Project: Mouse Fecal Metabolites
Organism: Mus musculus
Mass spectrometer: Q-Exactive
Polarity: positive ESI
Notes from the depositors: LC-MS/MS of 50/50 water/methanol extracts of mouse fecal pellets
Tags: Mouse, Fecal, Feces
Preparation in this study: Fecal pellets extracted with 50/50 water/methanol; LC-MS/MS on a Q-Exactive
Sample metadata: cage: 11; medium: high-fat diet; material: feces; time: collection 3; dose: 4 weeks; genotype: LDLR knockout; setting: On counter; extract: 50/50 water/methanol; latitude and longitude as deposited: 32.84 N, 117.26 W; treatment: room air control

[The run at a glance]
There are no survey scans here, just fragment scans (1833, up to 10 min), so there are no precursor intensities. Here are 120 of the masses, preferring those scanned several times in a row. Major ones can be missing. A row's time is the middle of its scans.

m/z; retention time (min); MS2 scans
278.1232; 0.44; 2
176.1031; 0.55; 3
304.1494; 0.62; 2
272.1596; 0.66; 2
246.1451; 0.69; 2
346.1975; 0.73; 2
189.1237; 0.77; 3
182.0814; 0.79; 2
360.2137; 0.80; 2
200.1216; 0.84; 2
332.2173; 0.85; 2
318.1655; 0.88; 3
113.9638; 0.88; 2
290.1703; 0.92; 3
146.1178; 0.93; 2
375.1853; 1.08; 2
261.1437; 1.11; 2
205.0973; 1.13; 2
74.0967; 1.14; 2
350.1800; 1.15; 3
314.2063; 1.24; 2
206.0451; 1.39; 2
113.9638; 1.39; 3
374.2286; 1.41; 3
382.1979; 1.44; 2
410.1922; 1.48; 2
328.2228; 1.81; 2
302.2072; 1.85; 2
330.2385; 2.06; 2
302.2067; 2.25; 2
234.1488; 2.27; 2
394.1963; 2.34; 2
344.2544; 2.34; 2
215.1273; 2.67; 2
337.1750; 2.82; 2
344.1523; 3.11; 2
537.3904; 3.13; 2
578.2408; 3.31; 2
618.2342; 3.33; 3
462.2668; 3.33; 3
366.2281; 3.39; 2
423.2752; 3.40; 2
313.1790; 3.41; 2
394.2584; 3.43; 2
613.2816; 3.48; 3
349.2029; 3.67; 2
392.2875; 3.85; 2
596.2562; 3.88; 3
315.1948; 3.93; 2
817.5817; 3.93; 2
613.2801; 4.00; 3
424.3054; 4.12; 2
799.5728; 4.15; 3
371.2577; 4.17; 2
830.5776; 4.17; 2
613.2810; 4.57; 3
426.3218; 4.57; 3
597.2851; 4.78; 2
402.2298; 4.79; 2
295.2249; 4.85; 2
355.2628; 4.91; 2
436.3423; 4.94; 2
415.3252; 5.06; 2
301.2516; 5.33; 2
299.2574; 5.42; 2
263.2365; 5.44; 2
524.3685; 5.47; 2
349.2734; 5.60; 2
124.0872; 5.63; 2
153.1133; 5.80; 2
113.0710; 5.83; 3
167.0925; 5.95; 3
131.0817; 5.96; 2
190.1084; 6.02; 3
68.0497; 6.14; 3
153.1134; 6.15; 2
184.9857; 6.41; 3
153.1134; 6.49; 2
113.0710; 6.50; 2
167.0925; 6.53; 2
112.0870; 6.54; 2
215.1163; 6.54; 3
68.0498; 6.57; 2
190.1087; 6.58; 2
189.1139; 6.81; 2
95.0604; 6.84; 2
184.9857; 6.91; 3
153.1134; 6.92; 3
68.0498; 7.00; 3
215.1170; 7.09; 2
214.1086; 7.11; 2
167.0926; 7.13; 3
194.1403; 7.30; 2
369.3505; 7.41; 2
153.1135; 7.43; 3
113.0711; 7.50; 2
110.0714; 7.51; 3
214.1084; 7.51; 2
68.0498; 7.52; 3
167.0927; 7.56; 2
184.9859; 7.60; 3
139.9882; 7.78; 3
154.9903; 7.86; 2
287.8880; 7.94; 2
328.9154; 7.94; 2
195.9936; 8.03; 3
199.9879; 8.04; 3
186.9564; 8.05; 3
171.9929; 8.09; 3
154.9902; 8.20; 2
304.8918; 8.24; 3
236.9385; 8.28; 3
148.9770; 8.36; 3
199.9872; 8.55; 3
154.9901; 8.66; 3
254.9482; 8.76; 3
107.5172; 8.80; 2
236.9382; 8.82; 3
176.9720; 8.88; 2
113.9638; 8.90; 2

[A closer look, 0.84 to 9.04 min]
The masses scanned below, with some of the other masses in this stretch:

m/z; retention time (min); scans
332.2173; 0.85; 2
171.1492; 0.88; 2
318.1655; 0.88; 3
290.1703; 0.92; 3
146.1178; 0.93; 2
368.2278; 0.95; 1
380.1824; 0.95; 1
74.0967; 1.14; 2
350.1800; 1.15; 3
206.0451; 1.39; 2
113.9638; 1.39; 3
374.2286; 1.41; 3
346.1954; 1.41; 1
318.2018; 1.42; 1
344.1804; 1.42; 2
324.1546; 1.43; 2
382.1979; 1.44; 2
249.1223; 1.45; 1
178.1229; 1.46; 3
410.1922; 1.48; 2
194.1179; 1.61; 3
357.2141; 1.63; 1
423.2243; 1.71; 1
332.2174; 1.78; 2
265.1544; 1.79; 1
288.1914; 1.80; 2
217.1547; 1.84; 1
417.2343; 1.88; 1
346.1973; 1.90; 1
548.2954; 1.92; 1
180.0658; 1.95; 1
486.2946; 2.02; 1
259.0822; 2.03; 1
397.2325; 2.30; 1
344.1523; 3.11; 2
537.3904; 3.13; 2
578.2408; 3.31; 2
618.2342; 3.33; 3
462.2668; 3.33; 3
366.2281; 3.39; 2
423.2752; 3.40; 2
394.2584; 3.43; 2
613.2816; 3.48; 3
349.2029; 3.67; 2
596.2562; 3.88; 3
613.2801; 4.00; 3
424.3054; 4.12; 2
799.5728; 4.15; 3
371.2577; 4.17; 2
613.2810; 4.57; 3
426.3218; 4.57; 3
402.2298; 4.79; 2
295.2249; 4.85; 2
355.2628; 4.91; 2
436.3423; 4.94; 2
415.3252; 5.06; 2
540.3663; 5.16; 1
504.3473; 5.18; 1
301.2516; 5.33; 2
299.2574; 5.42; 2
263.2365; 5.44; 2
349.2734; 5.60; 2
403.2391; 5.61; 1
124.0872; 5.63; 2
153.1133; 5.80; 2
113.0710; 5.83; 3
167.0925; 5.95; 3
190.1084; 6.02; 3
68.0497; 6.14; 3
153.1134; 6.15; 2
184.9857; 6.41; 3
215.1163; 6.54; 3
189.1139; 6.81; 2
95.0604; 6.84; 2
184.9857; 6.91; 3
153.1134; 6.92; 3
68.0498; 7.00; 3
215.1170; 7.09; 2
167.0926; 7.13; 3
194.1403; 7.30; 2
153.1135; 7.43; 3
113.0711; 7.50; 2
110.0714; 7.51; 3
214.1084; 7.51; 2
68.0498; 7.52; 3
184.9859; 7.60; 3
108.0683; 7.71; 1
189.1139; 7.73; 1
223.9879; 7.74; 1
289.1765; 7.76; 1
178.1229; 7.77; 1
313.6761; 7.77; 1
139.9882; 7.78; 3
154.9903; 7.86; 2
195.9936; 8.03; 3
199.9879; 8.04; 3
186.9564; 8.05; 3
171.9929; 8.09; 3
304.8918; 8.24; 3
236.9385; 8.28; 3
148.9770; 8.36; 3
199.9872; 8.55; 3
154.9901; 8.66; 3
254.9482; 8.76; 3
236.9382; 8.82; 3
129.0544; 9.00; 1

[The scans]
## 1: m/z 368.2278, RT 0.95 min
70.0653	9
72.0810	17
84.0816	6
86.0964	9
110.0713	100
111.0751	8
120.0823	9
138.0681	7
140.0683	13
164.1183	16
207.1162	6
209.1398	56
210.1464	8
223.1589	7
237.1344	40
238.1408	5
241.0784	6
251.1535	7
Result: Tentatively CC(C)CC(N)C(=O)NC(Cc1cnc[nH]1)C(=O)NC(C(=O)O)C(C)C or a related isomer (C17H29N5O4, [M+H]+). Estimated probability 0.51.
Annotated peaks:
  m/z 70.0653 C4H8N+
  m/z 72.0810 C4H10N+
  m/z 84.0816 C5H10N+
  m/z 86.0964 C5H12N+
  m/z 110.0713 C5H8N3+
  m/z 140.0683 C5H8N4O+•
  m/z 164.1183 C9H14N3+
  m/z 209.1398 C10H17N4O+
  m/z 210.1464 C7H20N3O4+
  m/z 237.1344 C11H17N4O2+

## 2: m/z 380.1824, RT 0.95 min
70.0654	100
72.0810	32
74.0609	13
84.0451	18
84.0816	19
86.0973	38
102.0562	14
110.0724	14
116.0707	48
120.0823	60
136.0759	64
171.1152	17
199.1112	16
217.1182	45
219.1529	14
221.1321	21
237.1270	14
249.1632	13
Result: Tentatively Tyr-Thr-Pro, CC(O)C(NC(=O)C(N)Cc1ccc(O)cc1)C(=O)N1CCCC1C(=O)O or a related isomer (C18H25N3O6, [M+H]+). Estimated probability 0.52. Class: Carboxylic acids and derivatives.
Ranked candidates for C18H25N3O6 [M+H]+:
  11% Tyr-Thr-Pro, CC(O)C(NC(=O)C(N)Cc1ccc(O)cc1)C(=O)N1CCCC1C(=O)O
  89% something else
Annotated peaks:
  m/z 70.0654 C4H8N+
  m/z 72.0810 C4H10N+
  m/z 74.0609 C3H8NO+
  m/z 84.0451 C4H6NO+
  m/z 84.0816 C5H10N+
  m/z 86.0973 C5H12N+
  m/z 102.0562 C4H8NO2+
  m/z 116.0707 C5H10NO2+
  m/z 136.0759 C8H10NO+
  m/z 199.1112 C14H15O+
  m/z 217.1182 C9H17N2O4+
  m/z 221.1321 C17H17+
  m/z 237.1270 C17H17O+

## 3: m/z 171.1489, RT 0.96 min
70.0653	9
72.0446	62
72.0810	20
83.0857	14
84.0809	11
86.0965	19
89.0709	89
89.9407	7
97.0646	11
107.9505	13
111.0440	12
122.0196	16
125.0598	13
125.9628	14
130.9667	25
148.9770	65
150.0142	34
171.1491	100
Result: Tentatively 3-Cyclohexyl-1,1-dimethylurea, CN(C)C(=O)NC1CCCCC1 or a related isomer (C9H18N2O, [M+H]+). Estimated probability 0.61.
Ranked candidates for C9H18N2O [M+H]+:
  41% 3-Cyclohexyl-1,1-dimethylurea, CN(C)C(=O)NC1CCCCC1
  59% something else
Annotated peaks:
  m/z 70.0653 C4H8N+
  m/z 72.0446 C3H6NO+
  m/z 72.0810 C4H10N+
  m/z 83.0857 C6H11+
  m/z 84.0809 C5H10N+
  m/z 86.0965 C5H12N+
  m/z 89.0709 C3H9N2O+
  m/z 97.0646 C6H9O+
  m/z 171.1491 C9H19N2O+ (precursor)

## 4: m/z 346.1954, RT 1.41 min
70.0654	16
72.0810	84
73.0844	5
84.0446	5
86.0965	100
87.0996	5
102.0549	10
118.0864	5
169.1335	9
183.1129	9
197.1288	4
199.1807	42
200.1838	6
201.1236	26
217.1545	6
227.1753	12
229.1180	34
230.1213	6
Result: C15H28N3O6+; most likely C15H27N3O6 as [M+H]+. No structure assigned. Estimated probability 0.99.
Annotated peaks:
  m/z 70.0654 C4H8N+
  m/z 72.0810 C4H10N+
  m/z 84.0446 C4H6NO+
  m/z 86.0965 C5H12N+
  m/z 102.0549 C4H8NO2+
  m/z 118.0864 C5H12NO2+
  m/z 169.1335 C9H17N2O+
  m/z 183.1129 C9H15N2O2+
  m/z 197.1288 C10H17N2O2+
  m/z 199.1807 C11H23N2O+
  m/z 201.1236 C9H17N2O3+
  m/z 217.1545 C10H21N2O3+
  m/z 227.1753 C12H23N2O2+
  m/z 229.1180 C10H17N2O4+

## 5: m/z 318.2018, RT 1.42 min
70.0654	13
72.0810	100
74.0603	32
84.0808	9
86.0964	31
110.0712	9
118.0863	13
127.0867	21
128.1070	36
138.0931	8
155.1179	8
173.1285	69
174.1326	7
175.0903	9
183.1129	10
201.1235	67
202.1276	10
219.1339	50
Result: C14H28N3O5+; most likely C14H27N3O5 as [M+H]+. No structure assigned. Estimated probability 0.99.
Ranked candidates for C14H27N3O5 [M+H]+:
  26% Val-Thr-Val, CC(C)C(N)C(=O)NC(C(=O)NC(C(=O)O)C(C)C)C(C)O
  74% something else
Annotated peaks:
  m/z 70.0654 C4H8N+
  m/z 72.0810 C4H10N+
  m/z 74.0603 C3H8NO+
  m/z 84.0808 C5H10N+
  m/z 86.0964 C5H12N+
  m/z 110.0712 C5H8N3+
  m/z 118.0863 C5H12NO2+
  m/z 127.0867 C6H11N2O+
  m/z 128.1070 C7H14NO+
  m/z 155.1179 C8H15N2O+
  m/z 173.1285 C8H17N2O2+
  m/z 183.1129 C9H15N2O2+
  m/z 201.1235 C9H17N2O3+
  m/z 219.1339 C9H19N2O4+

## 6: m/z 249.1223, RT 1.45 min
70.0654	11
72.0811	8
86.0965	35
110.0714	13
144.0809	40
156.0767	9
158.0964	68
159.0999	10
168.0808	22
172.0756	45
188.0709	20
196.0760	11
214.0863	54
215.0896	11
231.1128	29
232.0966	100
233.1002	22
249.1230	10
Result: Ion formula C13H17N2O3+; adduct and structure open. Estimated probability 0.94.
Annotated peaks:
  m/z 70.0654 C4H8N+
  m/z 72.0811 C4H10N+
  m/z 86.0965 C5H12N+
  m/z 144.0809 C10H10N+
  m/z 158.0964 C11H12N+
  m/z 168.0808 C12H10N+
  m/z 172.0756 C11H10NO+
  m/z 188.0709 C11H10NO2+
  m/z 196.0760 C13H10NO+
  m/z 214.0863 C13H12NO2+
  m/z 231.1128 C13H15N2O2+
  m/z 232.0966 C13H14NO3+
  m/z 249.1230 C13H17N2O3+ (precursor)

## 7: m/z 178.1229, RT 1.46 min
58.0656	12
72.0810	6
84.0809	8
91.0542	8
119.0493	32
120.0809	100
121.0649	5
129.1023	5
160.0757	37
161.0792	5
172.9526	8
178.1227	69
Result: Ion formula C11H16NO+; adduct and structure open. Estimated probability 0.98.
Ranked candidates for C11H16NO [M]+:
  39% trimethyl(phenacyl)azanium, C[N+](C)(C)CC(=O)c1ccccc1
  61% something else
Annotated peaks:
  m/z 58.0656 C3H8N+
  m/z 72.0810 C4H10N+
  m/z 84.0809 C5H10N+
  m/z 91.0542 C7H7+
  m/z 119.0493 C8H7O+
  m/z 120.0809 C8H10N+
  m/z 121.0649 C8H9O+
  m/z 178.1227 C11H16NO+ (precursor)

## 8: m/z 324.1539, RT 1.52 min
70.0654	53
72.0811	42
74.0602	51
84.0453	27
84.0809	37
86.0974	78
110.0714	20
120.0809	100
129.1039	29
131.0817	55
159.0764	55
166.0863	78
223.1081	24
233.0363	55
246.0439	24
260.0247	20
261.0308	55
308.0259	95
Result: C15H22N3O5+; most likely C15H21N3O5 as [M+H]+. No structure assigned. Estimated probability 1.00.
Ranked candidates for C15H21N3O5 [M+H]+:
  11% Thr-Gly-Phe, CC(O)C(N)C(=O)NCC(=O)NC(Cc1ccccc1)C(=O)O
  7% Gly-Thr-Phe, CC(O)C(NC(=O)CN)C(=O)NC(Cc1ccccc1)C(=O)O
  82% something else
Annotated peaks:
  m/z 70.0654 C4H8N+
  m/z 72.0811 C4H10N+
  m/z 74.0602 C3H8NO+
  m/z 84.0453 C4H6NO+
  m/z 84.0809 C5H10N+
  m/z 86.0974 C5H12N+
  m/z 110.0714 C5H8N3+
  m/z 120.0809 C8H10N+
  m/z 131.0817 C5H11N2O2+
  m/z 159.0764 C6H11N2O3+
  m/z 166.0863 C9H12NO2+
  m/z 223.1081 C11H15N2O3+

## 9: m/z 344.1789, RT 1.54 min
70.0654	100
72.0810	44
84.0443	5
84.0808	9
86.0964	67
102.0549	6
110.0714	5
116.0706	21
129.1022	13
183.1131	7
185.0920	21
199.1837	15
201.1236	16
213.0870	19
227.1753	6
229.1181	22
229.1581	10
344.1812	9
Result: C15H26N3O6+; most likely C15H25N3O6 as [M+H]+. No structure assigned. Estimated probability 0.99.
Annotated peaks:
  m/z 70.0654 C4H8N+
  m/z 72.0810 C4H10N+
  m/z 84.0443 C4H6NO+
  m/z 84.0808 C5H10N+
  m/z 86.0964 C5H12N+
  m/z 102.0549 C4H8NO2+
  m/z 110.0714 C5H8N3+
  m/z 116.0706 C5H10NO2+
  m/z 129.1022 C6H13N2O+
  m/z 183.1131 C9H15N2O2+
  m/z 185.0920 C8H13N2O3+
  m/z 201.1236 C9H17N2O3+
  m/z 213.0870 C9H13N2O4+
  m/z 227.1753 C12H23N2O2+
  m/z 229.1181 C10H17N2O4+
  m/z 229.1581 C14H19N3+•
  m/z 344.1812 C15H26N3O6+ (precursor)

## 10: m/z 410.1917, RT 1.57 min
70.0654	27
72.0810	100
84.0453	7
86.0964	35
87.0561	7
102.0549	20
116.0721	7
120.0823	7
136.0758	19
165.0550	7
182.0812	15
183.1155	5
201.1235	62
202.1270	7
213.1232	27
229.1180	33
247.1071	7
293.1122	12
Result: C19H28N3O7+; most likely C19H27N3O7 as [M+H]+. No structure assigned. Estimated probability 1.00. Class: Polypeptides.
Ranked candidates for C19H27N3O7 [M+H]+:
  48% Val-Glu-Tyr, CC(C)C(N)C(=O)NC(CCC(=O)O)C(=O)NC(Cc1ccc(O)cc1)C(=O)O
  8% Glu-Val-Tyr, CC(C)C(NC(=O)C(N)CCC(=O)O)C(=O)NC(Cc1ccc(O)cc1)C(=O)O
  44% something else
Annotated peaks:
  m/z 70.0654 C4H8N+
  m/z 72.0810 C4H10N+
  m/z 84.0453 C4H6NO+
  m/z 86.0964 C5H12N+
  m/z 87.0561 C3H7N2O+
  m/z 102.0549 C4H8NO2+
  m/z 136.0758 C8H10NO+
  m/z 165.0550 C9H9O3+
  m/z 182.0812 C9H12NO3+
  m/z 201.1235 C9H17N2O3+
  m/z 213.1232 C10H17N2O3+
  m/z 229.1180 C10H17N2O4+
  m/z 247.1071 C13H15N2O3+
  m/z 293.1122 C14H17N2O5+

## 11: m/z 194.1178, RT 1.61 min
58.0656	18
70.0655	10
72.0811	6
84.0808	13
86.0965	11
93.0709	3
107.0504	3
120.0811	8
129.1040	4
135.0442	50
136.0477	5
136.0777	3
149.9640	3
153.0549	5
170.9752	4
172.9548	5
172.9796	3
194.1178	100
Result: C11H16NO2+; most likely C11H15NO2 as [M+H]+. No structure assigned. Estimated probability 0.90.
Annotated peaks:
  m/z 58.0656 C3H8N+
  m/z 70.0655 C4H8N+
  m/z 72.0811 C4H10N+
  m/z 84.0808 C5H10N+
  m/z 86.0965 C5H12N+
  m/z 93.0709 C7H9+
  m/z 107.0504 C7H7O+
  m/z 120.0811 C8H10N+
  m/z 135.0442 C8H7O2+
  m/z 194.1178 C11H16NO2+ (precursor)

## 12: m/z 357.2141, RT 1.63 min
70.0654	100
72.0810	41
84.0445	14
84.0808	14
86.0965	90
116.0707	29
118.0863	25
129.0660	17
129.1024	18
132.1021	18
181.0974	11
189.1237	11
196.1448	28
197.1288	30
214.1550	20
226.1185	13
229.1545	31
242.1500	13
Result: C16H29N4O5+; most likely C16H28N4O5 as [M+H]+. No structure assigned. Estimated probability 1.00.
Ranked candidates for C16H28N4O5 [M+H]+:
  12% Gln-Leu-Pro, CC(C)CC(NC(=O)C(N)CCC(N)=O)C(=O)N1CCCC1C(=O)O
  8% Gln-Ile-Pro, CCC(C)C(NC(=O)C(N)CCC(N)=O)C(=O)N1CCCC1C(=O)O
  80% something else
Annotated peaks:
  m/z 70.0654 C4H8N+
  m/z 72.0810 C4H10N+
  m/z 84.0445 C4H6NO+
  m/z 84.0808 C5H10N+
  m/z 86.0965 C5H12N+
  m/z 116.0707 C5H10NO2+
  m/z 118.0863 C5H12NO2+
  m/z 129.0660 C5H9N2O2+
  m/z 129.1024 C6H13N2O+
  m/z 132.1021 C6H14NO2+
  m/z 181.0974 C9H13N2O2+
  m/z 189.1237 C8H17N2O3+
  m/z 196.1448 C10H18N3O+
  m/z 197.1288 C10H17N2O2+
  m/z 214.1550 C10H20N3O2+
  m/z 226.1185 C10H16N3O3+
  m/z 229.1545 C11H21N2O3+
  m/z 242.1500 C11H20N3O3+

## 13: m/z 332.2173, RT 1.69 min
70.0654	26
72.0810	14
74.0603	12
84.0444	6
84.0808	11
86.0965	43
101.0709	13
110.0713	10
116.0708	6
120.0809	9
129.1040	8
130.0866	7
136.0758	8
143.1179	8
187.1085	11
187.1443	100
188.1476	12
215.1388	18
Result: C15H30N3O5+; most likely C15H29N3O5 as [M+H]+. No structure assigned. Estimated probability 0.96.
Ranked candidates for C15H29N3O5 [M+H]+:
  16% Thr-Leu-Val, CC(C)CC(NC(=O)C(N)C(C)O)C(=O)NC(C(=O)O)C(C)C
  11% Thr-Ile-Val, CCC(C)C(NC(=O)C(N)C(C)O)C(=O)NC(C(=O)O)C(C)C
  73% something else
Annotated peaks:
  m/z 70.0654 C4H8N+
  m/z 72.0810 C4H10N+
  m/z 74.0603 C3H8NO+
  m/z 84.0444 C4H6NO+
  m/z 84.0808 C5H10N+
  m/z 86.0965 C5H12N+
  m/z 101.0709 C4H9N2O+
  m/z 110.0713 C5H8N3+
  m/z 116.0708 C5H10NO2+
  m/z 120.0809 C8H10N+
  m/z 130.0866 C6H12NO2+
  m/z 136.0758 C8H10NO+
  m/z 143.1179 C7H15N2O+
  m/z 187.1085 C8H15N2O3+
  m/z 187.1443 C9H19N2O2+
  m/z 215.1388 C10H19N2O3+

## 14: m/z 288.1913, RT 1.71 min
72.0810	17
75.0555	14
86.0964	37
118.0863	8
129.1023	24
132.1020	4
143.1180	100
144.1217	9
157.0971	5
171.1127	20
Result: C13H26N3O4+; most likely C13H25N3O4 as [M+H]+. No structure assigned. Estimated probability 0.99.
Ranked candidates for C13H25N3O4 [M+H]+:
  23% Gly-Ile-Val, CCC(C)C(NC(=O)CN)C(=O)NC(C(=O)O)C(C)C
  7% Gly-Leu-Val, CC(C)CC(NC(=O)CN)C(=O)NC(C(=O)O)C(C)C
  70% something else
Annotated peaks:
  m/z 72.0810 C4H10N+
  m/z 75.0555 C2H7N2O+
  m/z 86.0964 C5H12N+
  m/z 118.0863 C5H12NO2+
  m/z 129.1023 C6H13N2O+
  m/z 132.1020 C6H14NO2+
  m/z 143.1180 C7H15N2O+
  m/z 157.0971 C7H13N2O2+
  m/z 171.1127 C8H15N2O2+

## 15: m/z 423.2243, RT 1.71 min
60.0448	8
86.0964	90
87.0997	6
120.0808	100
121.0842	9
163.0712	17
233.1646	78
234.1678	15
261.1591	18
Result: C20H31N4O6+; most likely C20H30N4O6 as [M+H]+. No structure assigned. Estimated probability 1.00.
Ranked candidates for C20H30N4O6 [M+H]+:
  18% CCC(C)C(NC(=O)C(N)Cc1ccccc1)C(=O)NC(CO)C(=O)NCC(=O)O (in silico)
  82% something else
Annotated peaks:
  m/z 60.0448 C2H6NO+
  m/z 86.0964 C5H12N+
  m/z 120.0808 C8H10N+
  m/z 163.0712 C5H11N2O4+
  m/z 233.1646 C14H21N2O+
  m/z 261.1591 C15H21N2O2+

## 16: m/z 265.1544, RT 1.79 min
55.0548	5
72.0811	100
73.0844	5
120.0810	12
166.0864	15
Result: Putatively Valylphenylalanine (C14H20N2O3, [M+H]+): CC(C)C(N)C(=O)NC(Cc1ccccc1)C(=O)O.
Annotated peaks:
  m/z 55.0548 C4H7+
  m/z 72.0811 C4H10N+ valine immonium
  m/z 120.0810 C8H10N+ phenylalanine immonium
  m/z 166.0864 C9H12NO2+

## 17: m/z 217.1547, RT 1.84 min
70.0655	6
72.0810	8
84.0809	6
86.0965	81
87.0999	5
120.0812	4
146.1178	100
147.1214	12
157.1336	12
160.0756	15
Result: C10H21N2O3+; most likely C10H20N2O3 as [M+H]+. No structure assigned. Estimated probability 0.97.
Annotated peaks:
  m/z 70.0655 C4H8N+
  m/z 72.0810 C4H10N+
  m/z 84.0809 C5H10N+
  m/z 86.0965 C5H12N+
  m/z 120.0812 C8H10N+
  m/z 146.1178 C7H16NO2+
  m/z 157.1336 C8H17N2O+

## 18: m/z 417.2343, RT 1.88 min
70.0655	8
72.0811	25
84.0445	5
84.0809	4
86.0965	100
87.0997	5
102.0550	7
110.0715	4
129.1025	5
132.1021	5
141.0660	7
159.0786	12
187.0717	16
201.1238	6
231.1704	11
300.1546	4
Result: C18H33N4O7+; most likely C18H32N4O7 as [M+H]+. No structure assigned. Estimated probability 0.91.
Annotated peaks:
  m/z 70.0655 C4H8N+
  m/z 72.0811 C4H10N+
  m/z 84.0445 C4H6NO+
  m/z 84.0809 C5H10N+
  m/z 86.0965 C5H12N+
  m/z 102.0550 C4H8NO2+
  m/z 110.0715 C5H8N3+
  m/z 129.1025 C6H13N2O+
  m/z 132.1021 C6H14NO2+
  m/z 141.0660 C6H9N2O2+
  m/z 159.0786 C9H9N3+•
  m/z 187.0717 C7H11N2O4+
  m/z 201.1238 C9H17N2O3+
  m/z 231.1704 C11H23N2O3+
  m/z 300.1546 C13H22N3O5+

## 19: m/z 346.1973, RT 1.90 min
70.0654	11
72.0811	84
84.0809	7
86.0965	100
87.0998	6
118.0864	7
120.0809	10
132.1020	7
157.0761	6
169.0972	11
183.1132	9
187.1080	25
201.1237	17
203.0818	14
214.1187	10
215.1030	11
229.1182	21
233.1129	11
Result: C15H28N3O6+; most likely C15H27N3O6 as [M+H]+. No structure assigned. Estimated probability 0.95.
Ranked candidates for C15H27N3O6 [M+H]+:
  48% Ile-Asp-Val, CCC(C)C(N)C(=O)NC(CC(=O)O)C(=O)NC(C(=O)O)C(C)C
  17% Leu-Asp-Val, CC(C)CC(N)C(=O)NC(CC(=O)O)C(=O)NC(C(=O)O)C(C)C
  35% something else
Annotated peaks:
  m/z 70.0654 C4H8N+
  m/z 72.0811 C4H10N+
  m/z 84.0809 C5H10N+
  m/z 86.0965 C5H12N+
  m/z 118.0864 C5H12NO2+
  m/z 120.0809 C8H10N+
  m/z 132.1020 C6H14NO2+
  m/z 157.0761 C10H9N2+
  m/z 169.0972 C8H13N2O2+
  m/z 183.1132 C9H15N2O2+
  m/z 187.1080 C8H15N2O3+
  m/z 201.1237 C9H17N2O3+
  m/z 214.1187 C9H16N3O3+
  m/z 215.1030 C9H15N2O4+
  m/z 229.1182 C10H17N2O4+
  m/z 233.1129 C9H17N2O5+

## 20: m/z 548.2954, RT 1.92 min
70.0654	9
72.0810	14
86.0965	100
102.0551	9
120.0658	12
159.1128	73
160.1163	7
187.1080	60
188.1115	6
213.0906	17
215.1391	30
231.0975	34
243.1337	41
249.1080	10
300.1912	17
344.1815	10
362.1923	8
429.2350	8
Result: C23H42N5O10+; most likely C23H41N5O10 as [M+H]+. No structure assigned. Estimated probability 0.93.
Ranked candidates for C23H41N5O10 [M+H]+:
  14% CC(C)CC(NC(=O)C(NC(=O)C(N)CO)C(C)C)C(=O)NC(CCC(=O)O)C(=O)NC(C(=O)O)C(C)O (in silico)
  86% something else
Annotated peaks:
  m/z 70.0654 C4H8N+
  m/z 72.0810 C4H10N+
  m/z 86.0965 C5H12N+
  m/z 102.0551 C4H8NO2+
  m/z 120.0658 C4H10NO3+
  m/z 159.1128 C7H15N2O2+
  m/z 187.1080 C8H15N2O3+
  m/z 213.0906 C14H13O2+
  m/z 215.1391 C10H19N2O3+
  m/z 231.0975 C9H15N2O5+
  m/z 243.1337 C11H19N2O4+
  m/z 249.1080 C9H17N2O6+
  m/z 300.1912 C14H26N3O4+
  m/z 344.1815 C15H26N3O6+
  m/z 362.1923 C15H28N3O7+
  m/z 429.2350 C19H33N4O7+

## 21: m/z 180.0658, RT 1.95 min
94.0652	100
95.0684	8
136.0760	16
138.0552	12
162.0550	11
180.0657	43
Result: Level 2: 4-Acetamidobenzoic acid | C9H9NO3 | [M+H]+ | CC(=O)Nc1ccc(C(=O)O)cc1 No standard was run, so an isomer is possible.
Annotated peaks:
  m/z 94.0652 C6H8N+
  m/z 136.0760 C8H10NO+
  m/z 138.0552 C7H8NO2+
  m/z 162.0550 C9H8NO2+
  m/z 180.0657 C9H10NO3+ (precursor)

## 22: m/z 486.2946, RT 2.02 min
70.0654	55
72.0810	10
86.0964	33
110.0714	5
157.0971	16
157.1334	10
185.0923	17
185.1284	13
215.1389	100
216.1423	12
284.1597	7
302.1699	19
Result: C22H40N5O7+; most likely C22H39N5O7 as [M+H]+. No structure assigned. Estimated probability 0.99.
Ranked candidates for C22H39N5O7 [M+H]+:
  6% CC(C)CC(NC(=O)C(C)N)C(=O)NC(CO)C(=O)N1CCCC1C(=O)NC(C(=O)O)C(C)C (in silico)
  6% CC(C)CC(N)C(=O)NC(C)C(=O)NC(CO)C(=O)N1CCCC1C(=O)NC(C(=O)O)C(C)C (in silico)
  88% something else
Annotated peaks:
  m/z 70.0654 C4H8N+
  m/z 72.0810 C4H10N+
  m/z 86.0964 C5H12N+
  m/z 110.0714 C5H8N3+
  m/z 157.0971 C7H13N2O2+
  m/z 157.1334 C8H17N2O+
  m/z 185.0923 C8H13N2O3+
  m/z 185.1284 C9H17N2O2+
  m/z 215.1389 C10H19N2O3+
  m/z 284.1597 C13H22N3O4+
  m/z 302.1699 C13H24N3O5+

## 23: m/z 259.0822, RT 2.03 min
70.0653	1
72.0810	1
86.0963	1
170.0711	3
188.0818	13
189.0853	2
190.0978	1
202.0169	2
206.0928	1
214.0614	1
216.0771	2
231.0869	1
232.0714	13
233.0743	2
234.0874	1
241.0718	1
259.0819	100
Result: C12H11N4O3+; most likely C12H10N4O3 as [M+H]+. No structure assigned. Estimated probability 0.95.
Ranked candidates for C12H10N4O3 [M+H]+:
  9% 8-methoxy-7-methyl-1H-benzo[g]pteridine-2,4-dione, COc1cc2nc3[nH]c(=O)[nH]c(=O)c3nc2cc1C
  7% 11-hydroxylumichrome, Cc1cc2nc3[nH]c(=O)[nH]c(=O)c3nc2cc1CO
  84% something else
Annotated peaks:
  m/z 170.0711 C10H8N3+
  m/z 188.0818 C10H10N3O+
  m/z 214.0614 C11H8N3O2+
  m/z 216.0771 C11H10N3O2+
  m/z 231.0869 C11H11N4O2+
  m/z 232.0714 C11H10N3O3+
  m/z 241.0718 C12H9N4O2+
  m/z 259.0819 C12H11N4O3+ (precursor)

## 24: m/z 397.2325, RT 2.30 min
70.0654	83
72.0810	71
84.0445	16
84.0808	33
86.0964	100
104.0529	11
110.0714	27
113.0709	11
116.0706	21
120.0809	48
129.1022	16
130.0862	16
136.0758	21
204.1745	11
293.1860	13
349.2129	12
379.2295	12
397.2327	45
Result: Low-mass fragments fit 120.0809 C8H10N+, 116.0706 C5H10NO2+, 113.0709 C5H9N2O+, 86.0964 C5H12N+, 84.0808 C5H10N+, 84.0445 C4H6NO+, 72.0810 C4H10N+, 70.0654 C4H8N+. Possible markers: 120.0809 (phenylalanine immonium), 86.0964 (leucine or isoleucine immonium), 84.0808 (lysine or pipecolate immonium). Tentative formulas, best first: C19H30N6NaO2+, score 0.38; C20H33N2O6+, score 0.23.

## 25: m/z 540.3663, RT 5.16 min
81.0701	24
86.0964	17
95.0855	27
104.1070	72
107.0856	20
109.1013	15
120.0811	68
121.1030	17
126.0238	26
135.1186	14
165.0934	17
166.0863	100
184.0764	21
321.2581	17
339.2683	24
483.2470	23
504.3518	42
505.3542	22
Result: C33H49NO5, [M+H]+: Phenylalanine conjugated chenodeoxycholic acid or an isomer (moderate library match). CC(CCC(=O)NC(Cc1ccccc1)C(=O)O)C1CCC2C3C(O)CC4CC(O)CCC4(C)C3CCC12C.
Annotated peaks:
  m/z 81.0701 C6H9+
  m/z 95.0855 C7H11+
  m/z 104.1070 C5H14NO+
  m/z 107.0856 C8H11+
  m/z 109.1013 C8H13+
  m/z 120.0811 C8H10N+
  m/z 166.0863 C9H12NO2+
  m/z 321.2581 C24H33+
  m/z 339.2683 C24H35O+
  m/z 505.3542 C33H47NO3+•

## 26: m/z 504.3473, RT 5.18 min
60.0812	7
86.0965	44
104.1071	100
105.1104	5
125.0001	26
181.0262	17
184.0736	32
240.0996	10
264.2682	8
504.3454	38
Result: Appears at about the same time as scan 25, and the two masses fit one molecule, C33H49NO5, as [M+H]+ there and [M+H-2H2O]+ here. From this scan alone: Ion formula probably C26H51NO6P+. Another ion of the same compound would help confirm this. Estimated probability 0.66.
Annotated peaks:
  m/z 60.0812 C3H10N+
  m/z 86.0965 C5H12N+
  m/z 104.1071 C5H14NO+
  m/z 125.0001 C2H6O4P+
  m/z 181.0262 C5H10O5P+
  m/z 184.0736 C5H15NO4P+
  m/z 240.0996 C8H19NO5P+
  m/z 264.2682 C18H34N+
  m/z 504.3454 C26H51NO6P+ (precursor)

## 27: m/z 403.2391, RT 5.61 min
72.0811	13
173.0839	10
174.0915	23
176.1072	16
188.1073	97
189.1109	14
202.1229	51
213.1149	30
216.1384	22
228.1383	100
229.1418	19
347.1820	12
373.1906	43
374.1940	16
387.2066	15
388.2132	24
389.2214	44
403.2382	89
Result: The ion at 202.1229 would be the monomer if this is a proton-bound dimer. Low-mass fragments fit 72.0811 C4H10N+. Tentative formulas, best first: C26H31N2O2+, score 0.15.

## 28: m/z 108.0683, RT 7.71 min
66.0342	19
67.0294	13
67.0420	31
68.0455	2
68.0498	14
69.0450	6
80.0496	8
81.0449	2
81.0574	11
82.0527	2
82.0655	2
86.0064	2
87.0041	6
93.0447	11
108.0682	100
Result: Losses from the precursor: HCN to 81.0574. Low-mass fragments fit 93.0447 C5H5N2+, 81.0449 C4H5N2+, 80.0496 C5H6N+, 69.0450 C3H5N2+, 68.0498 C4H6N+, 67.0294 C3H3N2+, 66.0342 C4H4N+.

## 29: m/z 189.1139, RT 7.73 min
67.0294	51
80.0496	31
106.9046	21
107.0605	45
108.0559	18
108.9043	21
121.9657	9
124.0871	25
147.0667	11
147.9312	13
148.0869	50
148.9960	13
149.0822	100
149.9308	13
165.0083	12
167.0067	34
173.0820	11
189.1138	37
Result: Ion formula probably C10H13N4+. Estimated probability 0.69.
Annotated peaks:
  m/z 67.0294 C3H3N2+
  m/z 80.0496 C5H6N+
  m/z 107.0605 C6H7N2+
  m/z 108.0559 C5H6N3+
  m/z 124.0871 C6H10N3+
  m/z 147.0667 C7H7N4+
  m/z 148.0869 C8H10N3+
  m/z 149.0822 C7H9N4+
  m/z 173.0820 C9H9N4+
  m/z 189.1138 C10H13N4+ (precursor)

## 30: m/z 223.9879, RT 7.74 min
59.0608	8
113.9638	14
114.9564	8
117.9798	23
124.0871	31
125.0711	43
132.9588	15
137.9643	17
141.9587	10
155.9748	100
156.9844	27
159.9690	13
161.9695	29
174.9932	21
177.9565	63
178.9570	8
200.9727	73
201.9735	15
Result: Likely inorganic or metal-containing ion. Estimated probability 0.80.

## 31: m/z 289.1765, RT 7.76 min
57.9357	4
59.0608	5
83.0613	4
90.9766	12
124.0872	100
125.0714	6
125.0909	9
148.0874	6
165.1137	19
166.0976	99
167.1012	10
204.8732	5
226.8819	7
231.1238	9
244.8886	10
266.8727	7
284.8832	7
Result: C14H21N6O+; most likely C14H20N6O as [M+H]+. No structure assigned. This scan alone may not settle the call. Estimated probability 0.87.
Annotated peaks:
  m/z 59.0608 C2H7N2+
  m/z 83.0613 C4H7N2+
  m/z 124.0872 C6H10N3+
  m/z 125.0714 C6H9N2O+
  m/z 148.0874 C8H10N3+
  m/z 165.1137 C8H13N4+
  m/z 166.0976 C8H12N3O+
  m/z 231.1238 C12H15N4O+

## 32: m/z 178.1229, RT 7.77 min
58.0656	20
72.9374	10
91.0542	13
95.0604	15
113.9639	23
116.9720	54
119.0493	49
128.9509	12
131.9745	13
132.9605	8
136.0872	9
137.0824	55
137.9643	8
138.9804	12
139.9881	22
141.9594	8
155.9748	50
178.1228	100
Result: Ion formula probably C11H16NO+.

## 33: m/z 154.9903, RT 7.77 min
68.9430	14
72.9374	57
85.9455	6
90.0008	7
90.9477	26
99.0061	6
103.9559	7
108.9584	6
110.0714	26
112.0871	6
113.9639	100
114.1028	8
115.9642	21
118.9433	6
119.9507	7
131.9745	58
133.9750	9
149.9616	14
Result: Likely inorganic or metal-containing ion. Estimated probability 0.80.

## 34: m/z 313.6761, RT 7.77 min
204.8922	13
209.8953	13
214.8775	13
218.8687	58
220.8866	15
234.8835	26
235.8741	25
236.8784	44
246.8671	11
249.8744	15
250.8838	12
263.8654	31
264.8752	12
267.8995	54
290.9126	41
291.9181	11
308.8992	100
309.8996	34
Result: Likely inorganic or metal-containing ion. Estimated probability 0.80.

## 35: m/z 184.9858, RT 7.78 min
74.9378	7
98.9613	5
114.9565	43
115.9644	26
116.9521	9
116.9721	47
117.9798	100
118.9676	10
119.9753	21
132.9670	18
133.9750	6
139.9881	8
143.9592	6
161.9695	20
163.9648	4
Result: Likely inorganic or metal-containing ion. Estimated probability 0.80.

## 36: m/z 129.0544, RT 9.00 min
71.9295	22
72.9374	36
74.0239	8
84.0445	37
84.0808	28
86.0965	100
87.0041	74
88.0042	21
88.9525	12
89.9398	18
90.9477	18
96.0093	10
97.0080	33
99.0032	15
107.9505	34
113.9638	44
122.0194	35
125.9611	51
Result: Low-mass fragments fit 84.0445 C4H6NO+, 74.0239 C2H4NO2+. Possible markers: 84.0445 (glutamate or glutamine fragment).

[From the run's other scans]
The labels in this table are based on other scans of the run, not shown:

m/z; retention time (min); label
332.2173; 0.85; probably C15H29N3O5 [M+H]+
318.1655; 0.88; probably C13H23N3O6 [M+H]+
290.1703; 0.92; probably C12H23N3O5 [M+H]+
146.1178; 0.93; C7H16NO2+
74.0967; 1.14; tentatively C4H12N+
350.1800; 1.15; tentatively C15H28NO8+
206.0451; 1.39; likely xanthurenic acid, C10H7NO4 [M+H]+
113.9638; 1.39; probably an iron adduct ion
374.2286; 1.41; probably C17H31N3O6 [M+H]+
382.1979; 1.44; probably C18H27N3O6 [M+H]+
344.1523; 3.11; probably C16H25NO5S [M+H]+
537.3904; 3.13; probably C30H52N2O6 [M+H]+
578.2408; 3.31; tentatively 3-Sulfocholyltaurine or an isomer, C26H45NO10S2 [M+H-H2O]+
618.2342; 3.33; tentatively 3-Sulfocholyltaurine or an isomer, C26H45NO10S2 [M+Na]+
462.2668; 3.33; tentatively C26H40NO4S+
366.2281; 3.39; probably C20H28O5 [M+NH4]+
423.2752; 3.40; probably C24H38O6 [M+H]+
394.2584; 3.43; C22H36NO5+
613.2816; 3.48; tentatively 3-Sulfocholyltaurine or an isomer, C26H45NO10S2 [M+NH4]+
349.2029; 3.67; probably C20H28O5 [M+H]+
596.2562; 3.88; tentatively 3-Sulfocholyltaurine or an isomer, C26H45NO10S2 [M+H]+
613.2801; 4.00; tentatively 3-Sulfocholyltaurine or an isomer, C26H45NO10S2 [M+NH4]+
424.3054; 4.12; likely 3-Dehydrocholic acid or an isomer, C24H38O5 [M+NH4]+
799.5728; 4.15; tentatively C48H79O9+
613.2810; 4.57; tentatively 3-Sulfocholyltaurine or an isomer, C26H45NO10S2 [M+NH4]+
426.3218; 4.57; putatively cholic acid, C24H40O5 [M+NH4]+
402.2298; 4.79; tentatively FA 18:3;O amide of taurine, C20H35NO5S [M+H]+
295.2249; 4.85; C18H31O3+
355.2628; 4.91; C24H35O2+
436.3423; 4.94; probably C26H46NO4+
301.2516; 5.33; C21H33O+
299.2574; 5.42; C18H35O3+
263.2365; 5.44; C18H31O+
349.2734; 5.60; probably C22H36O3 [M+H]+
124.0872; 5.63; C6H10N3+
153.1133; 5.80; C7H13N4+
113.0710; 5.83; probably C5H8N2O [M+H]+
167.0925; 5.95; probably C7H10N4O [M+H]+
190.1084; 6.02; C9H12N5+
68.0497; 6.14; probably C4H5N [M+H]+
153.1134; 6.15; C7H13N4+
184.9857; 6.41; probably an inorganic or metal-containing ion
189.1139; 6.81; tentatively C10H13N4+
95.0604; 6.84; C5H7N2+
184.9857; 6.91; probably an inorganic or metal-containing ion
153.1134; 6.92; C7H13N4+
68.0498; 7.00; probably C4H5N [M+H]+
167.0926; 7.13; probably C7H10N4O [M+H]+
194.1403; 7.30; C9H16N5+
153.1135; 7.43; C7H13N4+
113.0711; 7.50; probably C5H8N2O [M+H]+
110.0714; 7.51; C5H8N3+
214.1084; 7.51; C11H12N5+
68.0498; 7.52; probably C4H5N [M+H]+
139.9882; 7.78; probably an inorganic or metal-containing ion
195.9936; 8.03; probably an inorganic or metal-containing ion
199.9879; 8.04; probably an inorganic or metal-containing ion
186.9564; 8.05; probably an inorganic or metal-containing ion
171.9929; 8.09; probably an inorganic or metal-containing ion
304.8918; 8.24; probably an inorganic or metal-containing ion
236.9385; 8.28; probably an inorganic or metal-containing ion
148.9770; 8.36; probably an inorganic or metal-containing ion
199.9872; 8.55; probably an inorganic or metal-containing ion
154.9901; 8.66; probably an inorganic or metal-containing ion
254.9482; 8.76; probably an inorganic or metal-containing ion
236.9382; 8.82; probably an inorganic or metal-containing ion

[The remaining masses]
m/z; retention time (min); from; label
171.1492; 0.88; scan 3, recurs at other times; tentatively 3-Cyclohexyl-1,1-dimethylurea or an isomer, C9H18N2O [M+H]+ (perhaps background, or a peak's tail)
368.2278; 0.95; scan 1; tentatively CC(C)CC(N)C(=O)NC(Cc1cnc[nH]1)C(=O)NC(C(=O)O)C(C)C or an isomer, C17H29N5O4 [M+H]+
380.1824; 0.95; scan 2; tentatively Tyr-Thr-Pro or an isomer, C18H25N3O6 [M+H]+
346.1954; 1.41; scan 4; probably C15H27N3O6 [M+H]+
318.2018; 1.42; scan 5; probably C14H27N3O5 [M+H]+
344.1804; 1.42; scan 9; probably C15H25N3O6 [M+H]+
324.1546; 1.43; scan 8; probably C15H21N3O5 [M+H]+
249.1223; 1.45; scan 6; C13H17N2O3+
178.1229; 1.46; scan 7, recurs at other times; C11H16NO+ (perhaps background, or a peak's tail)
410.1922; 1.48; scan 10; probably C19H27N3O7 [M+H]+
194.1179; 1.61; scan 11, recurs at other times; probably C11H15NO2 [M+H]+ (perhaps background, or a peak's tail)
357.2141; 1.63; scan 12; probably C16H28N4O5 [M+H]+
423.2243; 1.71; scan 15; probably C20H30N4O6 [M+H]+
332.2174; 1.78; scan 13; probably C15H29N3O5 [M+H]+
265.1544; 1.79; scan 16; putatively Valylphenylalanine, C14H20N2O3 [M+H]+
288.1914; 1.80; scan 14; probably C13H25N3O4 [M+H]+
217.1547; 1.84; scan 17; probably C10H20N2O3 [M+H]+
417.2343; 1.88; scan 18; probably C18H32N4O7 [M+H]+
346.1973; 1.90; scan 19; probably C15H27N3O6 [M+H]+
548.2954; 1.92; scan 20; probably C23H41N5O10 [M+H]+
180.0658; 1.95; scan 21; putatively 4-Acetamidobenzoic acid, C9H9NO3 [M+H]+
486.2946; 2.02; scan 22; probably C22H39N5O7 [M+H]+
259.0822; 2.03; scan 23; probably C12H10N4O3 [M+H]+
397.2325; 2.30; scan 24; not assigned
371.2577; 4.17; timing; probably [M+H-2H2O]+ of the molecule that gives 424.3054 (likely 3-Dehydrocholic acid or an isomer)
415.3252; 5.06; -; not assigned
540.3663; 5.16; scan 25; tentatively Phenylalanine conjugated chenodeoxycholic acid or an isomer, C33H49NO5 [M+H]+
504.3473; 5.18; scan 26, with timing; tentatively C26H51NO6P+, though it may just be [M+H-2H2O]+ of the molecule that gives 540.3663 (C33H49NO5)
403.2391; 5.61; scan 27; not assigned
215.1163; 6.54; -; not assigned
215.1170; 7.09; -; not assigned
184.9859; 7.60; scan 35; probably an inorganic or metal-containing ion
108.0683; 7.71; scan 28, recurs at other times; not assigned (perhaps background, or a peak's tail)
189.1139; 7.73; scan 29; tentatively C10H13N4+
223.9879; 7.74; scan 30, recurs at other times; probably an inorganic or metal-containing ion (perhaps background, or a peak's tail)
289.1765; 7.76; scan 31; probably C14H20N6O [M+H]+
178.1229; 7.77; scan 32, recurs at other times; tentatively C11H16NO+ (perhaps background, or a peak's tail)
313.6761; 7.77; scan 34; probably an inorganic or metal-containing ion
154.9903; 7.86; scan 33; probably an inorganic or metal-containing ion
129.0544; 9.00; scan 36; not assigned

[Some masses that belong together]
- At 4.12 min, 2 masses probably come from one molecule, likely 3-Dehydrocholic acid or an isomer (C24H38O5): 424.3054 [M+NH4]+ and 371.2577 [M+H-2H2O]+.